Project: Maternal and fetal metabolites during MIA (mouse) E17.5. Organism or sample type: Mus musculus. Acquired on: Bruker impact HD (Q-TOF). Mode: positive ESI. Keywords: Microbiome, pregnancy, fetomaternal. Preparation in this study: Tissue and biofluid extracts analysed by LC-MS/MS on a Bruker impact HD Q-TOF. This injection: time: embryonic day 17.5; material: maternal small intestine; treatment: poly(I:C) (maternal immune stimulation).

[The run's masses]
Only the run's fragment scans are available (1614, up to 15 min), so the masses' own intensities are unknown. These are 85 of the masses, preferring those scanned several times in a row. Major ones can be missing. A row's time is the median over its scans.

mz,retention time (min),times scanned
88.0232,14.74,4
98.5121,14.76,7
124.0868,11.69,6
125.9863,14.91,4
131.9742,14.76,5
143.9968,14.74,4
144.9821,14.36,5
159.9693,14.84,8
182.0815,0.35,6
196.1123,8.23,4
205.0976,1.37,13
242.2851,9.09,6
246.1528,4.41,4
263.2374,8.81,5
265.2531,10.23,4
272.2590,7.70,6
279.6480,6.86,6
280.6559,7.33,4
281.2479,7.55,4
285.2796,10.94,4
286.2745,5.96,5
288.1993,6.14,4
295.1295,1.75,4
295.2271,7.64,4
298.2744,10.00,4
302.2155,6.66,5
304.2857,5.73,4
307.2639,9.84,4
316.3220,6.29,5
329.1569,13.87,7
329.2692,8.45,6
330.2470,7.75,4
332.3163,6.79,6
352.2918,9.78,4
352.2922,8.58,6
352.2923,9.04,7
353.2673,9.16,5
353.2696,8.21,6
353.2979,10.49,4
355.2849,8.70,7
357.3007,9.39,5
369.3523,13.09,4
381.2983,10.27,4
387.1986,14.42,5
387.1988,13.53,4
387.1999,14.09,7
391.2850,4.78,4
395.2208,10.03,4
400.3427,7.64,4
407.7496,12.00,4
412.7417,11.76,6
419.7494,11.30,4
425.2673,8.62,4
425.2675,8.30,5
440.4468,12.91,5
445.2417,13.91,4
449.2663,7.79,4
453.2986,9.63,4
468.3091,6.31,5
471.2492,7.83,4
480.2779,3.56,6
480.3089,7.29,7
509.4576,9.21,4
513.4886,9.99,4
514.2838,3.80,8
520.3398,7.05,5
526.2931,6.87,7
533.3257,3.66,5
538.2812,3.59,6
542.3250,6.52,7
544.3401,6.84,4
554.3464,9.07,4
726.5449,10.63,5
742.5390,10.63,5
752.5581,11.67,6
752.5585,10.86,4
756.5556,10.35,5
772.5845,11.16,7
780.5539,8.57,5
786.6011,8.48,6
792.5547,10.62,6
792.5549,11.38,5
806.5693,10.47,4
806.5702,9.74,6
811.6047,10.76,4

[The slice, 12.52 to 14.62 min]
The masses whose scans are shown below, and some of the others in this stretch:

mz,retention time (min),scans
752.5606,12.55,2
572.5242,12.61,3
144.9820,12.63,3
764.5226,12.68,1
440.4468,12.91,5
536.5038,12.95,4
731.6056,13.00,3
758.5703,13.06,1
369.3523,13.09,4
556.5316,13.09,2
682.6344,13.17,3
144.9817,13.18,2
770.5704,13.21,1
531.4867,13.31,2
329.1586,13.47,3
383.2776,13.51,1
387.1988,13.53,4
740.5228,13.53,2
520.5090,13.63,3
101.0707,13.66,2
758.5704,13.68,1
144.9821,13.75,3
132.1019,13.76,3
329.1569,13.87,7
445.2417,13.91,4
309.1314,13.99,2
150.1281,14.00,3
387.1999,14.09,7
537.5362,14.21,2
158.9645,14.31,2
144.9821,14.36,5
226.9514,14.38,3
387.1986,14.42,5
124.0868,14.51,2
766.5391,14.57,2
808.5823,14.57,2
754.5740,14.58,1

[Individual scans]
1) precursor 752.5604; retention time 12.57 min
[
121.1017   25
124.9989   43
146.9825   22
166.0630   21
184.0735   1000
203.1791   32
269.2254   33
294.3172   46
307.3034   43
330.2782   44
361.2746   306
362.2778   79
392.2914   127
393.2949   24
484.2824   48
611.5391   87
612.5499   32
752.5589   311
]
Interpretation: Composition C43H79NO7P+; not identified further. Class: Glycerophospholipids.
Fragment ions:
752.5589: C43H79NO7P+ (precursor)
611.5391: C41H71O3+
484.2824: C25H43NO6P+
392.2914: C20H43NO4P+
361.2746: C23H37O3+
330.2782: C22H36NO+
184.0735: C5H15NO4P+

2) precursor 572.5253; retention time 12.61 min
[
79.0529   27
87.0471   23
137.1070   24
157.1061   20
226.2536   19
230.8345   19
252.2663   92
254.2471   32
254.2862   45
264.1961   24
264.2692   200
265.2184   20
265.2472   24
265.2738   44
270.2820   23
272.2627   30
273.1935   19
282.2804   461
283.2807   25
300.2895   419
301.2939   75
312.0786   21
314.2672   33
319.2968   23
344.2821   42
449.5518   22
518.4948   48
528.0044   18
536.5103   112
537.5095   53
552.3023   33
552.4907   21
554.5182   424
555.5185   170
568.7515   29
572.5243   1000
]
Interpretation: Tentatively the lipid Cer 34:0;O4 (C34H69NO5, [M+H]+). This scan alone may not settle the call.
Fragment ions:
572.5243: C34H70NO5+ (precursor)
518.4948: C34H64NO2+
300.2895: C18H38NO2+
282.2804: C18H36NO+
264.2692: C18H34N+
264.1961: C16H26NO2+
254.2471: C16H32NO+
226.2536: C15H32N+

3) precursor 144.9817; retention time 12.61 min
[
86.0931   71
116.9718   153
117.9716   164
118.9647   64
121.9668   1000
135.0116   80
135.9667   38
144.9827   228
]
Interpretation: Reads as inorganic or metal-containing ion.

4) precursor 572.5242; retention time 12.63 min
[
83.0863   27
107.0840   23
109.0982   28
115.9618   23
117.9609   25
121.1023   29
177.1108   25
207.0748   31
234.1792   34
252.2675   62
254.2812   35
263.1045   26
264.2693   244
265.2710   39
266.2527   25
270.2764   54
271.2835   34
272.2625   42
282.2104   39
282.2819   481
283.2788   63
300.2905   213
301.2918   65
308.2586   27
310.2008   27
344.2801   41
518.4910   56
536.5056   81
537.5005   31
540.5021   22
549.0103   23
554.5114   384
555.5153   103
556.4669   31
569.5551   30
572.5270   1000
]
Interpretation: Composition C34H70NO5+; not identified further. This scan alone may not settle the call.

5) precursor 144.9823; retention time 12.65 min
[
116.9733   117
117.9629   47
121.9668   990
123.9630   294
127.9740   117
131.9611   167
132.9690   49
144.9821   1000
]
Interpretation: Reads as inorganic or metal-containing ion.

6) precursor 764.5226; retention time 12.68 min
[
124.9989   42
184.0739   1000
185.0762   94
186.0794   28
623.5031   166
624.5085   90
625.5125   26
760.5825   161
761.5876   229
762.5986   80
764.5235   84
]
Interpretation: Composition C43H75NO8P+; not identified further.
Fragment ions:
764.5235: C43H75NO8P+ (precursor)
623.5031: C41H67O4+
184.0739: C5H15NO4P+
124.9989: C2H6O4P+

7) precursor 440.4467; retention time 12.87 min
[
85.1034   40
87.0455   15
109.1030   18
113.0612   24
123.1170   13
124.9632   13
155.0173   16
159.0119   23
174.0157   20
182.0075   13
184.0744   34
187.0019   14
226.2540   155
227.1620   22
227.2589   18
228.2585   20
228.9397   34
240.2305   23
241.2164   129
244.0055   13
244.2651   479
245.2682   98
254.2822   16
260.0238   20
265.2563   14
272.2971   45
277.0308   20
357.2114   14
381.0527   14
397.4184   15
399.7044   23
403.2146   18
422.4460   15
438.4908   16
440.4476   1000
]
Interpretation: Tentative composition C28H58NO2+. This scan alone may not settle the call.

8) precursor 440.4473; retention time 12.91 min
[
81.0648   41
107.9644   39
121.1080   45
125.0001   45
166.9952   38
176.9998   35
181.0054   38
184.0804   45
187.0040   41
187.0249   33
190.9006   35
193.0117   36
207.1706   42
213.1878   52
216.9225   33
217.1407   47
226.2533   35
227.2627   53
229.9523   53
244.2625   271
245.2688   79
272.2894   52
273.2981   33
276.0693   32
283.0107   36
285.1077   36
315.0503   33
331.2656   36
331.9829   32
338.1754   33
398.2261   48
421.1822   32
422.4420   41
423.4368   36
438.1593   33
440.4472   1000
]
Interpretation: Tentative composition C28H58NO2+.

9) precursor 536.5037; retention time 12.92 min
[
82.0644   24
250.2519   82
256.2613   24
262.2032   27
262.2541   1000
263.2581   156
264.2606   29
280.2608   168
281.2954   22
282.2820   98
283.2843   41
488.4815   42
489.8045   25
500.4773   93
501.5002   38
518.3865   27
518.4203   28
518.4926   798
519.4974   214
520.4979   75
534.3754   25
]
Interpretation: Mass differences fit H2O to 518.4926. Ranked ion formulas (unconfirmed): C34H66NO3+, score 0.95. The first would be C34H65NO3 as [M+H]+. If C34H66NO3+: fragments: 518.4926 C34H64NO2+, 488.4815 C33H62NO+, 262.2541 C18H32N+. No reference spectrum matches.

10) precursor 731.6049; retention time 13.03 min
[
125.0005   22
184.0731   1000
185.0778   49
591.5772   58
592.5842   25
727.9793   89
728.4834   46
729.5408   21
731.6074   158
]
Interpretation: Level 3: SM 36:1;O2 | C41H83N2O6P | [M+H]+.
Fragment ions:
731.6074: C41H84N2O6P+ (precursor)
184.0731: C5H15NO4P+

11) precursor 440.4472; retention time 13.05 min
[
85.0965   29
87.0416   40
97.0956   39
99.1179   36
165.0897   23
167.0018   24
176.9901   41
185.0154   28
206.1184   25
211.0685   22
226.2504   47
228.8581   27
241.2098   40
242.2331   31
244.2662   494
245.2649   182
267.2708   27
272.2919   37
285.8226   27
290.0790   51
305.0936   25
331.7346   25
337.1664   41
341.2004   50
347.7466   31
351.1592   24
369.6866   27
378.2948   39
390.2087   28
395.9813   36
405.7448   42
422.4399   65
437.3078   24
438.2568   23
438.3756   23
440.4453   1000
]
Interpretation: Composition C28H58NO2+; not identified further. This scan alone may not settle the call.

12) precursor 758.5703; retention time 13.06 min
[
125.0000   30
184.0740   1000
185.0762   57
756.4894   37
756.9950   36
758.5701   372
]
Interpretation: [M+H]+ of PC 34:2, C42H80NO8P (rule-based lipid annotation). Sum composition; the individual chains are not resolved.
Fragment ions:
758.5701: C42H81NO8P+ (precursor)
184.0740: C5H15NO4P+

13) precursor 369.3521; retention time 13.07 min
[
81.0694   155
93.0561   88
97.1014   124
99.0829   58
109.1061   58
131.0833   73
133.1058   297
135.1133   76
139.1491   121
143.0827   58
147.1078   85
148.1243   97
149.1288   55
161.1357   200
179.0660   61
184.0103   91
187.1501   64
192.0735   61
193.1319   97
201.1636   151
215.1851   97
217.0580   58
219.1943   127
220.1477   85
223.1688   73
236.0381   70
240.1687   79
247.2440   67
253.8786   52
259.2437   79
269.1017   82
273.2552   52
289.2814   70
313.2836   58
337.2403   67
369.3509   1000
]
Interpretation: Tentative composition C27H45+.

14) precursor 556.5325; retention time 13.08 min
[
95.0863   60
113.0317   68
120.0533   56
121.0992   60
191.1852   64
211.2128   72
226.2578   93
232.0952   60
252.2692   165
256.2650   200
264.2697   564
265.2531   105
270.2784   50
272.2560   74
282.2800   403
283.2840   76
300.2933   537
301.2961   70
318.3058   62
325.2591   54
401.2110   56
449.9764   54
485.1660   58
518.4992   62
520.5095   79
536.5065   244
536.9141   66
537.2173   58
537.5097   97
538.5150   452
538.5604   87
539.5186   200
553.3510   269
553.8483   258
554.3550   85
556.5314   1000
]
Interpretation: Composition C34H70NO4+; not identified further. This scan alone may not settle the call.

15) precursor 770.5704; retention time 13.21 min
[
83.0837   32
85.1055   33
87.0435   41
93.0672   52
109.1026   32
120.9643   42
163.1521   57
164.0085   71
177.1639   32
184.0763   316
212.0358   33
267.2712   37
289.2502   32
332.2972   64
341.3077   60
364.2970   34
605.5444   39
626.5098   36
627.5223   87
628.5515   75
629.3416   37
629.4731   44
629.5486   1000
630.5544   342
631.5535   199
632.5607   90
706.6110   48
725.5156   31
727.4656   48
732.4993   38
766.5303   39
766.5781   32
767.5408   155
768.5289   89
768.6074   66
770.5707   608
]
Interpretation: Composition C43H81NO8P+; not identified further.
Fragment ions:
770.5707: C43H81NO8P+ (precursor)
629.5486: C41H73O4+
184.0763: C12H10NO+
87.0435: C4H7O2+

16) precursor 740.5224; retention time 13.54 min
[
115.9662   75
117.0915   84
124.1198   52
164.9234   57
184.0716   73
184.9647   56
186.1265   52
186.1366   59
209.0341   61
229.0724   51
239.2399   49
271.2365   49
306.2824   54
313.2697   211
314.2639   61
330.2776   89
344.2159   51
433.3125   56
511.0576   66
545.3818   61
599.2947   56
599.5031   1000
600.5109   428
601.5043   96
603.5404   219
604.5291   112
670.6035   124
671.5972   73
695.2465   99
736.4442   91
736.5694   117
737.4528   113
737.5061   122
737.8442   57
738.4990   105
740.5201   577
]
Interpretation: Composition C41H75NO8P+; not identified further.
Fragment ions:
740.5201: C41H75NO8P+ (precursor)
604.5291: C38H70NO4+
600.5109: C35H71NO4P+
599.5031: C39H67O4+
117.0915: C6H13O2+

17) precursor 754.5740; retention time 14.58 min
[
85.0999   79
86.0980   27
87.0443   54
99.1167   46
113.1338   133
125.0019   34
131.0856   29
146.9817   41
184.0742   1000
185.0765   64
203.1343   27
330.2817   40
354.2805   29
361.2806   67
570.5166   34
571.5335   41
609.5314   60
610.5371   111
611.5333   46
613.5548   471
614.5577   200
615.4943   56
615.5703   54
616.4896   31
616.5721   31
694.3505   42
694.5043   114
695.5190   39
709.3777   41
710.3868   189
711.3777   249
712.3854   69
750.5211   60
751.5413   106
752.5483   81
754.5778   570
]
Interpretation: Tentative composition C43H81NO7P+. Class: Glycerophospholipids.
Fragment ions:
754.5778: C43H81NO7P+ (precursor)
615.5703: C41H75O3+
613.5548: C41H73O3+
184.0742: C5H15NO4P+
99.1167: C7H15+
87.0443: C4H7O2+

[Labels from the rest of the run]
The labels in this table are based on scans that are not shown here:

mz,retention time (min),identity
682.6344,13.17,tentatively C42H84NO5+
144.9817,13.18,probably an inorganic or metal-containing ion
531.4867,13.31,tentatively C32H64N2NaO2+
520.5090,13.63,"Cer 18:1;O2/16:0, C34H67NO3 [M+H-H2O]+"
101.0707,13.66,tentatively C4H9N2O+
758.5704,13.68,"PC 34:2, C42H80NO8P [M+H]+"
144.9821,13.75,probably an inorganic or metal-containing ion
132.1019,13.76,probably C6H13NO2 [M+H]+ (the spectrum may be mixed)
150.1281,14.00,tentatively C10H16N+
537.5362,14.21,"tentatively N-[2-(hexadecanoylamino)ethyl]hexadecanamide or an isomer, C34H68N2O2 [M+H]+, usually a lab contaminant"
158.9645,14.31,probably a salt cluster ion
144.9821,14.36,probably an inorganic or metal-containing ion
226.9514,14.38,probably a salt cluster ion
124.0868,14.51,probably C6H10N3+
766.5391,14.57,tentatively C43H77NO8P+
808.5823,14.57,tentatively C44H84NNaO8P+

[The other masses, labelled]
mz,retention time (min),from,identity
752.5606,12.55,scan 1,C43H79NO7P+
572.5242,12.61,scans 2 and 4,"tentatively Cer 34:0;O4, C34H69NO5 [M+H]+"
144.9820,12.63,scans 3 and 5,probably an inorganic or metal-containing ion
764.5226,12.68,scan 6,C43H75NO8P+
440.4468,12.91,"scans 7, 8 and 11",tentatively C28H58NO2+
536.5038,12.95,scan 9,unassigned
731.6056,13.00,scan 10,"SM 36:1;O2, C41H83N2O6P [M+H]+"
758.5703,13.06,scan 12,"PC 34:2, C42H80NO8P [M+H]+"
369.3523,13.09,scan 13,tentatively C27H45+
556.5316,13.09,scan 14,probably C34H70NO4+
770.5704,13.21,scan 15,C43H81NO8P+
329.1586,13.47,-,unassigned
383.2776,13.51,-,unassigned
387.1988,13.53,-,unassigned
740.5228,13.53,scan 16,C41H75NO8P+
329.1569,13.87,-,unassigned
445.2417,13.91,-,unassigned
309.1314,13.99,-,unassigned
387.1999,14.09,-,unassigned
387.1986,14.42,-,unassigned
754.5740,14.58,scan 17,tentatively C43H81NO7P+